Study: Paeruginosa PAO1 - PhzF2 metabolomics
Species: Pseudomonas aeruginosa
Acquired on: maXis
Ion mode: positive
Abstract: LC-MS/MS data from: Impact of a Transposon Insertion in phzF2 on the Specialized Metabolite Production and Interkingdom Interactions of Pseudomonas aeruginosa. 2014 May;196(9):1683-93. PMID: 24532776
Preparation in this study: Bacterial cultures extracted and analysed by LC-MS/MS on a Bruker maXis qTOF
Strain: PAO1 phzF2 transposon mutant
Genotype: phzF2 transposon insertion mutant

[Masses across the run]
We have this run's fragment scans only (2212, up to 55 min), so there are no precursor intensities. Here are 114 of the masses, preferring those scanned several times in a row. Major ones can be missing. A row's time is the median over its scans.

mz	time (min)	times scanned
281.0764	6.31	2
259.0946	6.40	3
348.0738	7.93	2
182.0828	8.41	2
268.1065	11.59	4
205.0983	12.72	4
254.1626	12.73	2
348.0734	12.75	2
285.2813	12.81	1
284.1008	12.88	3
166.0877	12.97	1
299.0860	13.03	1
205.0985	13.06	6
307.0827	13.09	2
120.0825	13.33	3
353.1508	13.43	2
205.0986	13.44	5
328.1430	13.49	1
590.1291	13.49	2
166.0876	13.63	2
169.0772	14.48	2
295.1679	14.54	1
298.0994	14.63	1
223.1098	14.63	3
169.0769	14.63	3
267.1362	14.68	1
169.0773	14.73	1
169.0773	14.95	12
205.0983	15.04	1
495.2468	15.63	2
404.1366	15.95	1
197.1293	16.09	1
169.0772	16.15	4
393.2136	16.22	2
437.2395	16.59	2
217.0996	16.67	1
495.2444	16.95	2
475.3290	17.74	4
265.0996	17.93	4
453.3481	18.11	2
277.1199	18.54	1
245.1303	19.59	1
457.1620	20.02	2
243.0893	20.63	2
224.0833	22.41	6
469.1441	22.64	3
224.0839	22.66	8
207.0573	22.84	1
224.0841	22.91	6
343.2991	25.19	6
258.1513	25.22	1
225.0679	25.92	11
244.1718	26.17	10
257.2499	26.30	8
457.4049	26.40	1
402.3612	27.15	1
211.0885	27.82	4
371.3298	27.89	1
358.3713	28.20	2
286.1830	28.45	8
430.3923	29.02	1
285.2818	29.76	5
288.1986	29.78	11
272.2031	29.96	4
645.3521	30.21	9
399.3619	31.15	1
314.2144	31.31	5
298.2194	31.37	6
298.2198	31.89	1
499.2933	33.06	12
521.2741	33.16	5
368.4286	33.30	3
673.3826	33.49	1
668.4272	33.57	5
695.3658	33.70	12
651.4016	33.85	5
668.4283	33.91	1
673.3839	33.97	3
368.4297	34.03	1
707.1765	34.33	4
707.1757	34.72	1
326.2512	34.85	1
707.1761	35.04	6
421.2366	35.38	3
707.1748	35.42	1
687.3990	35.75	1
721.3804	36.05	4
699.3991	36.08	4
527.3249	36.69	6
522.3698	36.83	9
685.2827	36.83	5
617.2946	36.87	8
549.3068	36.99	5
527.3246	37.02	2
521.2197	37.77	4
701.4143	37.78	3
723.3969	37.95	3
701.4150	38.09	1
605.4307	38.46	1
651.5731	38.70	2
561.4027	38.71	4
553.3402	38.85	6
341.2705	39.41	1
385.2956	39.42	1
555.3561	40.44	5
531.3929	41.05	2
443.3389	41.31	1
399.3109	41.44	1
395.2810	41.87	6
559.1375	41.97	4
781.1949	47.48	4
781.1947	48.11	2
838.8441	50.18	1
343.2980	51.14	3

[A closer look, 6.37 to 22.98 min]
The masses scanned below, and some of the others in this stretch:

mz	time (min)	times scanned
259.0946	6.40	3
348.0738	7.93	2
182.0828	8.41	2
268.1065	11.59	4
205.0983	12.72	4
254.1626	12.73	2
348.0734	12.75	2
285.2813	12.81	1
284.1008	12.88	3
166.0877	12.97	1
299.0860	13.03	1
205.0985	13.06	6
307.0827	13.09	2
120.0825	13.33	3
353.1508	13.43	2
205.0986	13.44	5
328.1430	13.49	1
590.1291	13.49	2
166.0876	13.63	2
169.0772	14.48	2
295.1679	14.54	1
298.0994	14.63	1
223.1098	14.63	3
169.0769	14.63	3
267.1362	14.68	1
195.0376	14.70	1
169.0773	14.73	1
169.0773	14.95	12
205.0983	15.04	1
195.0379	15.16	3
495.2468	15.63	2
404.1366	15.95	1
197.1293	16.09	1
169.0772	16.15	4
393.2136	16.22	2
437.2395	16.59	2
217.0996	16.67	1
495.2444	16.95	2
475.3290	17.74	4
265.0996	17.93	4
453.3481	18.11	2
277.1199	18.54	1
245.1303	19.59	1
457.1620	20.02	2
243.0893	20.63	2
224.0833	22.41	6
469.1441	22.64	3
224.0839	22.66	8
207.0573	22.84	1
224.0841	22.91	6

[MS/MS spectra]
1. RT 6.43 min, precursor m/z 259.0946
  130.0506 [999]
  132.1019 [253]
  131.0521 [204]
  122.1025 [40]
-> Possibly a dimer of the ion at 130.0506. Losses from the precursor: C5H7NO3 to 130.0506. Formula candidates: C10H15N2O6+, score 0.11. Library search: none.

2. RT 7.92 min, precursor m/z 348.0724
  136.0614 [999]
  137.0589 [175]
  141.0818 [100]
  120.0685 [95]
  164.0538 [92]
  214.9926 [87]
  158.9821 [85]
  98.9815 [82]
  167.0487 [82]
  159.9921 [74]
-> [M+H]+ of C10H14N5O7P; probably adenosine 5'-monophosphate, Nc1ncnc2c1ncn2C1OC(COP(=O)(O)O)C(O)C1O or a near isomer. Likely class: Purine nucleotides.
Possible structures for C10H14N5O7P [M+H]+ (probability): adenosine 5'-monophosphate, Nc1ncnc2c1ncn2C1OC(COP(=O)(O)O)C(O)C1O: 0.35 | 3'-AMP, Nc1ncnc2c1ncn2C1OC(CO)C(OP(=O)(O)O)C1O: 0.11 | 2'-Adenylic acid, Nc1ncnc2c1ncn2C1OC(CO)C(O)C1OP(=O)(O)O: 0.11 | Nc1ncnc2c1ncn2C1(O)OCC(OCP(=O)(O)O)C1O: 0.06 | none of these: 0.37

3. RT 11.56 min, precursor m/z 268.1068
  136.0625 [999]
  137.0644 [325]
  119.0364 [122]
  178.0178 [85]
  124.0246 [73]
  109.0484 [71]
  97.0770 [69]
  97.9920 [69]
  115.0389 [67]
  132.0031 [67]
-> Ion C10H14N5O4+, likely [M+H]+ of C10H13N5O4; structure open. This scan alone may not settle the call.
Peak formulas, by exact mass: m/z 136.0625 C5H6N5+ | m/z 115.0389 C5H7O3+ | m/z 97.0770 C5H9N2+
Possible structures for C10H13N5O4 [M+H]+ (probability): Adenosine, Nc1ncnc2c1ncn2C1OC(CO)C(O)C1O: 0.10 | 2-(hydroxymethyl)-5-(2-imino-1H-purin-9-yl)oxolane-3,4-diol, N=c1nc2c(c[nH]1)ncn2C1OC(CO)C(O)C1O: 0.03 | none of these: 0.87

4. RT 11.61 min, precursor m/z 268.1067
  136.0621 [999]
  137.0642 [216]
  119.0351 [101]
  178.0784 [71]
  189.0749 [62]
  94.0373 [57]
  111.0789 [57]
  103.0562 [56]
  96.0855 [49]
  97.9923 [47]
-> [M+H]+ of C10H13N5O4, probably Adenosine, Nc1ncnc2c1ncn2C1OC(CO)C(O)C1O.
Peak formulas, by exact mass: m/z 136.0621 C5H6N5+ protonated adenine
Possible structures for C10H13N5O4 [M+H]+ (probability): Adenosine, Nc1ncnc2c1ncn2C1OC(CO)C(O)C1O: 0.72 | none of these: 0.28

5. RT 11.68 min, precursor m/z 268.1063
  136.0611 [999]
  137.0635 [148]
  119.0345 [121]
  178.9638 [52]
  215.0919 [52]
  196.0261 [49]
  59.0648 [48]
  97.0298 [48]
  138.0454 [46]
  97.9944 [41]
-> Ion C10H14N5O4+, likely [M+H]+ of C10H13N5O4; structure open. This scan alone may not settle the call.
Peak formulas, by exact mass: m/z 97.0298 C5H5O2+
Possible structures for C10H13N5O4 [M+H]+ (probability): Adenosine, Nc1ncnc2c1ncn2C1OC(CO)C(O)C1O: 0.10 | 2-(hydroxymethyl)-5-(2-imino-1H-purin-9-yl)oxolane-3,4-diol, N=c1nc2c(c[nH]1)ncn2C1OC(CO)C(O)C1O: 0.03 | none of these: 0.87

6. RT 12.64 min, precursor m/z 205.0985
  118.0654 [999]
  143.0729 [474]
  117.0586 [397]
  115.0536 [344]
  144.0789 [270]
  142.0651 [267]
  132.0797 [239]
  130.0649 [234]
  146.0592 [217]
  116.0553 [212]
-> Ion C11H13N2O2+, likely [M+H]+ of C11H12N2O2; structure open.
Peak formulas, by exact mass: m/z 146.0592 C9H8NO+ | m/z 142.0651 C10H8N+ | m/z 132.0797 C9H10N+ | m/z 130.0649 C9H8N+ | m/z 118.0654 C8H8N+ | m/z 115.0536 C9H7+

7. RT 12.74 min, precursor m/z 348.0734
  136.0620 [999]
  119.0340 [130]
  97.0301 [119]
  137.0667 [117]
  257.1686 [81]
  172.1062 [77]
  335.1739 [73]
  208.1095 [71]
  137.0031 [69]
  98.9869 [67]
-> Ion C10H15N5O7P+, likely [M+H]+ of C10H14N5O7P; structure open. Likely class: Purine nucleotides.
Peak formulas, by exact mass: m/z 97.0301 C5H5O2+
Possible structures for C10H14N5O7P [M+H]+ (probability): 2'-Adenylic acid, Nc1ncnc2c1ncn2C1OC(CO)C(O)C1OP(=O)(O)O: 0.26 | adenosine 5'-monophosphate, Nc1ncnc2c1ncn2C1OC(COP(=O)(O)O)C(O)C1O: 0.05 | 3'-AMP, Nc1ncnc2c1ncn2C1OC(CO)C(OP(=O)(O)O)C1O: 0.04 | 7-(5-O-phosphono-ribofuranosyl)-7H-purin-2-amine, N=c1nc2ncn(C3OC(COP(=O)(O)O)C(O)C3O)c2c[nH]1: 0.04 | N=c1ncn(C2OC(COP(=O)(O)O)C(O)C2O)c2nc[nH]c12: 0.03 | none of these: 0.58

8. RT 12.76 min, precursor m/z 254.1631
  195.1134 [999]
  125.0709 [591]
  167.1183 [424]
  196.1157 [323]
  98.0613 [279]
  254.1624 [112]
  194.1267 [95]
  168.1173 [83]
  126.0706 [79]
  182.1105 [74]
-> No confident formula. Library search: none.

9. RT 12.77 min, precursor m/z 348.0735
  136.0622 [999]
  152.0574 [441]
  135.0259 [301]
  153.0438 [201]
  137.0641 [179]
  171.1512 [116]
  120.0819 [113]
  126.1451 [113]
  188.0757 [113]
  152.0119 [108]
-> Ion C10H15N5O7P+, likely [M+H]+ of C10H14N5O7P; structure open. This scan alone may not settle the call.
Peak formulas, by exact mass: m/z 120.0819 C8H10N+
Possible structures for C10H14N5O7P [M+H]+ (probability): 2'-Adenylic acid, Nc1ncnc2c1ncn2C1OC(CO)C(O)C1OP(=O)(O)O: 0.23 | adenosine 5'-monophosphate, Nc1ncnc2c1ncn2C1OC(COP(=O)(O)O)C(O)C1O: 0.04 | 3'-AMP, Nc1ncnc2c1ncn2C1OC(CO)C(OP(=O)(O)O)C1O: 0.04 | 7-(5-O-phosphono-ribofuranosyl)-7H-purin-2-amine, N=c1nc2ncn(C3OC(COP(=O)(O)O)C(O)C3O)c2c[nH]1: 0.04 | N=c1ncn(C2OC(COP(=O)(O)O)C(O)C2O)c2nc[nH]c12: 0.03 | none of these: 0.62

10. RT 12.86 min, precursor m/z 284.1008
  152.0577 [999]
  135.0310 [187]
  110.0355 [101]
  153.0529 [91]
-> Tentatively Guanosine, Nc1nc2c(ncn2C2OC(CO)C(O)C2O)c(=O)[nH]1 (C10H13N5O5, [M+H]+).
Peak formulas, by exact mass: m/z 152.0577 C5H6N5O+ | m/z 135.0310 C5H3N4O+ | m/z 110.0355 C4H4N3O+
Possible structures for C10H13N5O5 [M+H]+ (probability): Guanosine, Nc1nc2c(ncn2C2OC(CO)C(O)C2O)c(=O)[nH]1: 0.68 | none of these: 0.32

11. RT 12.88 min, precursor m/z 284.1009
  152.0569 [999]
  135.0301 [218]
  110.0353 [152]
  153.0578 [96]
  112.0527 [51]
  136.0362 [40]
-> Tentatively Guanosine, Nc1nc2c(ncn2C2OC(CO)C(O)C2O)c(=O)[nH]1 (C10H13N5O5, [M+H]+).
Peak formulas, by exact mass: m/z 152.0569 C5H6N5O+ | m/z 110.0353 C4H4N3O+
Possible structures for C10H13N5O5 [M+H]+ (probability): Guanosine, Nc1nc2c(ncn2C2OC(CO)C(O)C2O)c(=O)[nH]1: 0.70 | none of these: 0.30

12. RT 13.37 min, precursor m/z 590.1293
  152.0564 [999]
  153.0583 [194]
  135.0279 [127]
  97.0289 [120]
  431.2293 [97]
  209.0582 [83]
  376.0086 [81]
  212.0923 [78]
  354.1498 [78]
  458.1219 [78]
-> Ion C19H25N7O13P+, likely [M+H]+ of C19H24N7O13P; structure open. Likely class: Purine nucleotides.
Peak formulas, by exact mass: m/z 135.0279 C4H7O5+ | m/z 97.0289 C5H5O2+
Possible structures for C19H24N7O13P [M+H]+ (probability): Nc1nc2c(ncn2C2OC(CO)C(OP(=O)(O)OCC3OC(n4ccc(=O)[nH]c4=O)C(O)C3O)C2O)c(=O)[nH]1: 0.16 | Nc1nc2c(ncn2C2OC(COP(=O)(O)OC3C(CO)OC(n4ccc(=O)[nH]c4=O)C3O)C(O)C2O)c(=O)[nH]1: 0.09 | N=c1nc(O)c2ncn(C3OC(COP(=O)(O)OC4C(O)C(CO)OC4n4ccc(O)nc4=O)C(O)C3O)c2[nH]1: 0.09 | Nc1nc2c(ncn2C2OC(COP(=O)(O)OCC3OC(n4ccc(=O)[nH]c4=O)C(O)C3O)C(O)C2O)c(=O)[nH]1: 0.08 | Nc1nc2c(ncn2C2OC(CO)C(O)C2OP(=O)(O)OC2C(O)C(CO)OC2n2ccc(=O)[nH]c2=O)c(=O)[nH]1: 0.05 | none of these: 0.53

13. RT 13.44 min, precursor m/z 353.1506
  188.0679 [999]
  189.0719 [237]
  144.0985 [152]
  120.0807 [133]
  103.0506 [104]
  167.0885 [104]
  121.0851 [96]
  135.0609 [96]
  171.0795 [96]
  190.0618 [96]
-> Tentative composition C20H21N2O4+. Some main peaks are unassigned, so the spectrum may be mixed.

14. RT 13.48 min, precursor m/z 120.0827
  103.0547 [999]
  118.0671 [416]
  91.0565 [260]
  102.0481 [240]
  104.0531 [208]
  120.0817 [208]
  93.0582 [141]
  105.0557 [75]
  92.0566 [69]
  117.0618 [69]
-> Tentative composition C8H10N+. This scan alone may not settle the call.
Peak formulas, by exact mass: m/z 120.0817 C8H10N+ precursor | m/z 103.0547 C8H7+

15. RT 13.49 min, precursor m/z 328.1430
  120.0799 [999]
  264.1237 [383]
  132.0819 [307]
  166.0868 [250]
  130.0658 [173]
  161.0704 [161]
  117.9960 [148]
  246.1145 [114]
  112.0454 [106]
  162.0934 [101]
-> Losses from the precursor: CH2O2 + H2O to 264.1237, C6H10O5 to 166.0868. No confident formula. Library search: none.

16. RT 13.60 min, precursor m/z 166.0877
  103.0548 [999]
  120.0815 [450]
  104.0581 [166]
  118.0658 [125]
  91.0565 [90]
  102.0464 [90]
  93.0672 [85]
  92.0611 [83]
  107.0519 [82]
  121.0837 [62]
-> Losses from the precursor: CH2O2 to 120.0815. Formula candidates: C9H12NO2+, score 0.77. Top candidate: [M+H]+ of C9H11NO2. Under C9H12NO2+: assigned ions: 120.0815 C8H10N+, 118.0658 C8H8N+, 103.0548 C8H7+. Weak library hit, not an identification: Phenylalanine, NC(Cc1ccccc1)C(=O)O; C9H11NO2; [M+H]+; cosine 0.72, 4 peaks.

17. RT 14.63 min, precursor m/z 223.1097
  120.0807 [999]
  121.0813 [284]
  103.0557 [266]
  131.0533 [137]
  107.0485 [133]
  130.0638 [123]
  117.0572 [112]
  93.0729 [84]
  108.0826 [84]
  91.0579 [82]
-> Ion C11H15N2O3+, likely [M+H]+ of C11H14N2O3; structure open. Likely class: Carboxylic acids and derivatives.
Peak formulas, by exact mass: m/z 130.0638 C9H8N+ | m/z 120.0807 C8H10N+ | m/z 107.0485 C7H7O+ | m/z 103.0557 C8H7+

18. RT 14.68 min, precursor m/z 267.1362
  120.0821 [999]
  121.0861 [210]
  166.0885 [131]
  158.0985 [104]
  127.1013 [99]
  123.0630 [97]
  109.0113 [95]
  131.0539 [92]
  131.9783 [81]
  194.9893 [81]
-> Formula candidates: C13H19N2O4+, score 0.10. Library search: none.

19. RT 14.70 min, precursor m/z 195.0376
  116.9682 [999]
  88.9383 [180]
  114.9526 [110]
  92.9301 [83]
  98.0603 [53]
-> Likely inorganic or metal-containing ion.

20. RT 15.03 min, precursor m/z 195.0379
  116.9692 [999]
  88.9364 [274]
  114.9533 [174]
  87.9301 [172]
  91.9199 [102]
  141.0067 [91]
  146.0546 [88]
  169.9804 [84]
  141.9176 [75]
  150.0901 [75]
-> Likely inorganic or metal-containing ion. This scan alone may not settle the call.

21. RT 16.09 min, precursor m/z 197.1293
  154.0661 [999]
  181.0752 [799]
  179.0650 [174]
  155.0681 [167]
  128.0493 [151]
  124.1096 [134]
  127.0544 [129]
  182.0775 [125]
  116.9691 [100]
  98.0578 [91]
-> No confident formula. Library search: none.

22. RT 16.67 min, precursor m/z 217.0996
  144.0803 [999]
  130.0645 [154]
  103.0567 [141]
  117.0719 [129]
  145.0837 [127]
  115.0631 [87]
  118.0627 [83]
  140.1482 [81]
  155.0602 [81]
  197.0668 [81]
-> Tentative composition C12H13N2O2+.
Peak formulas, by exact mass: m/z 155.0602 C10H7N2+ | m/z 144.0803 C10H10N+ | m/z 130.0645 C9H8N+

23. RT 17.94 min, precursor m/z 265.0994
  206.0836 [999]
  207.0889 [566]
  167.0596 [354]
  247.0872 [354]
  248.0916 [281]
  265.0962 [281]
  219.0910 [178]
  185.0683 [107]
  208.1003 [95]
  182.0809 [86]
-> Tentative composition C16H13N2O2+.
Peak formulas, by exact mass: m/z 265.0962 C16H13N2O2+ precursor | m/z 247.0872 C16H11N2O+ | m/z 219.0910 C15H11N2+ | m/z 167.0596 C11H7N2+
Possible structures for C16H12N2O2 [M+H]+ (probability): Perlolyrine, OCc1ccc(-c2nccc3c2[nH]c2ccccc23)o1: 0.47 | OCc1ccc(-c2nccc3[nH]c4ccccc4c23)o1: 0.04 | none of these: 0.49

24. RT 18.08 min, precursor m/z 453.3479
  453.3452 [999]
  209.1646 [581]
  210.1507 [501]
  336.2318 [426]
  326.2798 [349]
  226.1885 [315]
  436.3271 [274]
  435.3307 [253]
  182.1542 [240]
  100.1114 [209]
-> Tentative composition C24H45N4O4+. This scan alone may not settle the call.
Peak formulas, by exact mass: m/z 453.3452 C24H45N4O4+ precursor | m/z 435.3307 C24H43N4O3+ | m/z 326.2798 C18H36N3O2+ | m/z 210.1507 C12H20NO2+ | m/z 209.1646 C12H21N2O+ | m/z 182.1542 C11H20NO+ | m/z 100.1114 C6H14N+

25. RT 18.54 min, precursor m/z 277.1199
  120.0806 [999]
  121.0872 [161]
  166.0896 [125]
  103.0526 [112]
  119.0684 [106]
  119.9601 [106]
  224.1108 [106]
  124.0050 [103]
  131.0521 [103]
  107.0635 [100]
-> Ion C14H17N2O4+, likely [M+H]+ of C14H16N2O4; structure open. Some main peaks are unassigned, so the spectrum may be mixed.

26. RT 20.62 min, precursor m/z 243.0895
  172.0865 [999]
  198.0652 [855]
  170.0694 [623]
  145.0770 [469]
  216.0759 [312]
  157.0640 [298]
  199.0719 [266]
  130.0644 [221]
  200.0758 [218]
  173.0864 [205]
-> Tentatively lumichrome, Cc1cc2nc3[nH]c(=O)[nH]c(=O)c3nc2cc1C (C12H10N4O2, [M+H]+). Likely class: Pteridines and derivatives. This scan alone may not settle the call.
Peak formulas, by exact mass: m/z 216.0759 C11H10N3O2+ | m/z 198.0652 C11H8N3O+ | m/z 172.0865 C10H10N3+ | m/z 145.0770 C9H9N2+ | m/z 130.0644 C9H8N+
Possible structures for C12H10N4O2 [M+H]+ (probability): lumichrome, Cc1cc2nc3[nH]c(=O)[nH]c(=O)c3nc2cc1C: 0.52 | none of these: 0.48

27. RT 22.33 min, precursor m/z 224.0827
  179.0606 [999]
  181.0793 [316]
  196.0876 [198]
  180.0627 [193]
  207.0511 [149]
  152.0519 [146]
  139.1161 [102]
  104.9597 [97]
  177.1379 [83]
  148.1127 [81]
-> Ion C13H10N3O+, likely [M+H]+ of C13H9N3O; structure open.
Peak formulas, by exact mass: m/z 196.0876 C12H10N3+ | m/z 179.0606 C12H7N2+
Possible structures for C13H9N3O [M+H]+ (probability): phenazine-1-carboxamide, NC(=O)c1cccc2nc3ccccc3nc12: 0.41 | none of these: 0.59

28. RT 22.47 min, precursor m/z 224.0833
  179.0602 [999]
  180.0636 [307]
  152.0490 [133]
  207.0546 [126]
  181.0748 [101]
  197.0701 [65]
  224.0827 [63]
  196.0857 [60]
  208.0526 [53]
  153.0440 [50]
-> [M+H]+ of C13H9N3O: phenazine-1-carboxamide, NC(=O)c1cccc2nc3ccccc3nc12. Likely class: Diazanaphthalenes.
Peak formulas, by exact mass: m/z 224.0827 C13H10N3O+ precursor | m/z 207.0546 C13H7N2O+ | m/z 197.0701 C12H9N2O+ | m/z 196.0857 C12H10N3+ | m/z 181.0748 C12H9N2+ | m/z 179.0602 C12H7N2+ | m/z 152.0490 C11H6N+
Possible structures for C13H9N3O [M+H]+ (probability): phenazine-1-carboxamide, NC(=O)c1cccc2nc3ccccc3nc12: 0.91 | none of these: 0.09

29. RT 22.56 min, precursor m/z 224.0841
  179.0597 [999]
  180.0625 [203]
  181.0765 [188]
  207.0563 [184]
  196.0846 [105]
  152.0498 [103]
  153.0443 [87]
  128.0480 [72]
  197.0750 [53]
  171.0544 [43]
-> C13H9N3O, [M+H]+: phenazine-1-carboxamide or an isomer (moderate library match). NC(=O)c1cccc2nc3ccccc3nc12. Class: Organoheterocyclic compounds > Diazanaphthalenes.
Peak formulas, by exact mass: m/z 207.0563 C13H7N2O+ | m/z 179.0597 C12H7N2+ | m/z 171.0544 C10H7N2O+ | m/z 152.0498 C11H6N+ | m/z 128.0480 C9H6N+

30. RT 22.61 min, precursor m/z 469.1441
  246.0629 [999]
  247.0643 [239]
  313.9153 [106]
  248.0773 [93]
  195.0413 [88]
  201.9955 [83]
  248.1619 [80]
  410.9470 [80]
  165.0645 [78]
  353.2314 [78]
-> Appears at about the same time as scan 29, and together they fit one molecule, C13H9N3O, as [M+H]+ there and [2M+Na]+ here. [2M+Na]+ of C13H9N3O, probably phenazine-1-carboxamide, NC(=O)c1cccc2nc3ccccc3nc12. Likely class: Diazanaphthalenes. This ion alone may not settle the call.
Peak formulas, by exact mass: m/z 246.0629 C13H9N3NaO+

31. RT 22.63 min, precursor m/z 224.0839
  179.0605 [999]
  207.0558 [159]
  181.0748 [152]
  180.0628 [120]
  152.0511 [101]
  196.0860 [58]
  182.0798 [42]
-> Elutes with scan 30, and the two masses fit one molecule, C13H9N3O, as [2M+Na]+ there and [M+H]+ here. C13H9N3O, [M+H]+: phenazine-1-carboxamide or an isomer (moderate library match). NC(=O)c1cccc2nc3ccccc3nc12. Belongs to Diazanaphthalenes.
Peak formulas, by exact mass: m/z 207.0558 C13H7N2O+ | m/z 179.0605 C12H7N2+ | m/z 152.0511 C11H6N+

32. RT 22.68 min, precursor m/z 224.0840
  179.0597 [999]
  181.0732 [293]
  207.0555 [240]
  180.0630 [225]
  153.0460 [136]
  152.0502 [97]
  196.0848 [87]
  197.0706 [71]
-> Elutes with scan 30, and together they fit one molecule, C13H9N3O, as [2M+Na]+ there and [M+H]+ here. [M+H]+ of C13H9N3O: phenazine-1-carboxamide, NC(=O)c1cccc2nc3ccccc3nc12. Likely class: Diazanaphthalenes.
Peak formulas, by exact mass: m/z 207.0555 C13H7N2O+ | m/z 197.0706 C12H9N2O+ | m/z 179.0597 C12H7N2+ | m/z 152.0502 C11H6N+
Possible structures for C13H9N3O [M+H]+ (probability): phenazine-1-carboxamide, NC(=O)c1cccc2nc3ccccc3nc12: 0.91 | none of these: 0.09

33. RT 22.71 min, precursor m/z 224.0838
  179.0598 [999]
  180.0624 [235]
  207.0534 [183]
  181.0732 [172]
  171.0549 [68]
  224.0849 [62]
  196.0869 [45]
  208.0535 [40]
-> Comes out with scan 30, and the two masses fit one molecule, C13H9N3O, as [2M+Na]+ there and [M+H]+ here. Tentative: phenazine-1-carboxamide (C13H9N3O, [M+H]+), c12ccccc1nc1c(C(N)=O)cccc1n2, or a close isomer. Class: Organoheterocyclic compounds / Diazanaphthalenes.
Peak formulas, by exact mass: m/z 207.0534 C13H7N2O+ | m/z 179.0598 C12H7N2+ | m/z 171.0549 C10H7N2O+

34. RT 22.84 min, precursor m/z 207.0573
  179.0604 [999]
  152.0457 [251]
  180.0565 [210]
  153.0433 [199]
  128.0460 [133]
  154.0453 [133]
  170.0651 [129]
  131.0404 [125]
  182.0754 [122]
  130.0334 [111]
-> The ion is C13H7N2O+. Some main peaks are unassigned, so the spectrum may be mixed.

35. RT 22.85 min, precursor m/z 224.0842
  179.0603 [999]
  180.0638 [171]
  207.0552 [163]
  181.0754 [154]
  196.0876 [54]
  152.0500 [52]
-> [M+H]+ of C13H9N3O: phenazine-1-carboxamide, NC(=O)c1cccc2nc3ccccc3nc12. Likely class: Diazanaphthalenes.
Peak formulas, by exact mass: m/z 207.0552 C13H7N2O+ | m/z 196.0876 C12H10N3+ | m/z 181.0754 C12H9N2+ | m/z 179.0603 C12H7N2+ | m/z 152.0500 C11H6N+
Possible structures for C13H9N3O [M+H]+ (probability): phenazine-1-carboxamide, NC(=O)c1cccc2nc3ccccc3nc12: 0.94 | none of these: 0.06

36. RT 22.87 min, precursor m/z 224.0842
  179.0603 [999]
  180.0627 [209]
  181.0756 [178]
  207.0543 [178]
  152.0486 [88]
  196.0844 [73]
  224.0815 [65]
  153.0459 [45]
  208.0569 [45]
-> [M+H]+ of C13H9N3O: phenazine-1-carboxamide, NC(=O)c1cccc2nc3ccccc3nc12. Likely class: Diazanaphthalenes.
Peak formulas, by exact mass: m/z 224.0815 C13H10N3O+ precursor | m/z 207.0543 C13H7N2O+ | m/z 181.0756 C12H9N2+ | m/z 179.0603 C12H7N2+ | m/z 152.0486 C11H6N+
Possible structures for C13H9N3O [M+H]+ (probability): phenazine-1-carboxamide, NC(=O)c1cccc2nc3ccccc3nc12: 0.94 | none of these: 0.06

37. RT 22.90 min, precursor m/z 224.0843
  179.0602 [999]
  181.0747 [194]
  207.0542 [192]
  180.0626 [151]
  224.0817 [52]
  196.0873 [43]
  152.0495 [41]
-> [M+H]+ of C13H9N3O: phenazine-1-carboxamide, NC(=O)c1cccc2nc3ccccc3nc12. Likely class: Diazanaphthalenes.
Peak formulas, by exact mass: m/z 224.0817 C13H10N3O+ precursor | m/z 207.0542 C13H7N2O+ | m/z 196.0873 C12H10N3+ | m/z 181.0747 C12H9N2+ | m/z 179.0602 C12H7N2+ | m/z 152.0495 C11H6N+
Possible structures for C13H9N3O [M+H]+ (probability): phenazine-1-carboxamide, NC(=O)c1cccc2nc3ccccc3nc12: 0.94 | none of these: 0.06

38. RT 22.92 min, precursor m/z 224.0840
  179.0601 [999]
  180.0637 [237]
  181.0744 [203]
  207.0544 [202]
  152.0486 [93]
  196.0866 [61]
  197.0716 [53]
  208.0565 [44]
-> Tentative: phenazine-1-carboxamide (C13H9N3O, [M+H]+), NC(=O)c1cccc2nc3ccccc3nc12, or a close isomer. Compound class: Organoheterocyclic compounds / Diazanaphthalenes.
Peak formulas, by exact mass: m/z 207.0544 C13H7N2O+ | m/z 197.0716 C12H9N2O+ | m/z 179.0601 C12H7N2+ | m/z 152.0486 C11H6N+

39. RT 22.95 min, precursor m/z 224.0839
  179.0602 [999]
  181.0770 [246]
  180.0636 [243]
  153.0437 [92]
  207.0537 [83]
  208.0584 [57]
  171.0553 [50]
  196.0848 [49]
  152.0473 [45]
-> [M+H]+ of C13H9N3O: phenazine-1-carboxamide, NC(=O)c1cccc2nc3ccccc3nc12. Likely class: Diazanaphthalenes.
Peak formulas, by exact mass: m/z 207.0537 C13H7N2O+ | m/z 181.0770 C12H9N2+ | m/z 179.0602 C12H7N2+ | m/z 171.0553 C10H7N2O+
Possible structures for C13H9N3O [M+H]+ (probability): phenazine-1-carboxamide, NC(=O)c1cccc2nc3ccccc3nc12: 0.91 | none of these: 0.09

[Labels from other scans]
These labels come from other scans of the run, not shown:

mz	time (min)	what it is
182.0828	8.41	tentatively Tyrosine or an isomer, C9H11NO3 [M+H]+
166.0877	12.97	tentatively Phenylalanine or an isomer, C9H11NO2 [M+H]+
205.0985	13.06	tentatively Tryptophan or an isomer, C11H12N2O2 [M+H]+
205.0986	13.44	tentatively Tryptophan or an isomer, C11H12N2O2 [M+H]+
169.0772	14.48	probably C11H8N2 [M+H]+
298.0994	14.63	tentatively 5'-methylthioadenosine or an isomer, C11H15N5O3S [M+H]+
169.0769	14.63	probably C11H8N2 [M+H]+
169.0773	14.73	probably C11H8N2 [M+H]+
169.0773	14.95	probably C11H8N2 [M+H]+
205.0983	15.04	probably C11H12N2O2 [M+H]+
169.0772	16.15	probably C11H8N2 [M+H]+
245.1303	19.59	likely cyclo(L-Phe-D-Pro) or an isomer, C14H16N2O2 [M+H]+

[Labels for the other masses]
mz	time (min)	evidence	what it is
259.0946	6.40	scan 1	unassigned
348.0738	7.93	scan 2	likely adenosine 5'-monophosphate or an isomer, C10H14N5O7P [M+H]+
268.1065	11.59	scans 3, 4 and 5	likely Adenosine, C10H13N5O4 [M+H]+
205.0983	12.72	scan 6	probably C11H12N2O2 [M+H]+
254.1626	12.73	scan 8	unassigned
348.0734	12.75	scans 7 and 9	probably C10H14N5O7P [M+H]+
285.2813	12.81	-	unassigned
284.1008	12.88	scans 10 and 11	tentatively Guanosine, C10H13N5O5 [M+H]+
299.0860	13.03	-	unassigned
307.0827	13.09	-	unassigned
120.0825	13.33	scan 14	tentatively C8H10N+
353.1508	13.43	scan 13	tentatively C20H21N2O4+ (the spectrum may be mixed)
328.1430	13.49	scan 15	unassigned
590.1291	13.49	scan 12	probably C19H24N7O13P [M+H]+
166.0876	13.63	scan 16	unassigned
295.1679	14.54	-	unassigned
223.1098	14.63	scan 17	probably C11H14N2O3 [M+H]+
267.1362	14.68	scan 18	unassigned
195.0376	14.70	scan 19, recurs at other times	probably an inorganic or metal-containing ion (perhaps background, or a peak's tail)
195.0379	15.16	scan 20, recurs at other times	probably an inorganic or metal-containing ion (perhaps background, or a peak's tail)
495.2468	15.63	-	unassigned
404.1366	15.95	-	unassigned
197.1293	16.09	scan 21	unassigned
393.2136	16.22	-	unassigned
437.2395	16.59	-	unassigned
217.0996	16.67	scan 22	tentatively C12H13N2O2+
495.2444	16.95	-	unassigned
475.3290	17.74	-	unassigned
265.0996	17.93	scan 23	tentatively C16H13N2O2+
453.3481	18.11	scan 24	tentatively C24H45N4O4+
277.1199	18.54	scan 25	probably C14H16N2O4 [M+H]+ (the spectrum may be mixed)
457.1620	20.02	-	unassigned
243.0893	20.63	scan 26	tentatively lumichrome, C12H10N4O2 [M+H]+
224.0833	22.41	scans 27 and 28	phenazine-1-carboxamide, C13H9N3O [M+H]+
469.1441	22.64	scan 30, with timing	probably [2M+Na]+ of the molecule that gives 224.0839 (phenazine-1-carboxamide)
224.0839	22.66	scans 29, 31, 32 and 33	phenazine-1-carboxamide, C13H9N3O [M+H]+
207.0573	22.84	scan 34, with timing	probably [M+H-NH3]+ of the molecule that gives 224.0841 (phenazine-1-carboxamide)
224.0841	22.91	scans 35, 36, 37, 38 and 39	phenazine-1-carboxamide, C13H9N3O [M+H]+

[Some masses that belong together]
- At 22.66 min, 2 masses probably come from one molecule, phenazine-1-carboxamide (C13H9N3O): 224.0839 [M+H]+ and 469.1441 [2M+Na]+.
- At 22.91 min, 2 masses probably come from one molecule, phenazine-1-carboxamide (C13H9N3O): 224.0841 [M+H]+ and 207.0573 [M+H-NH3]+.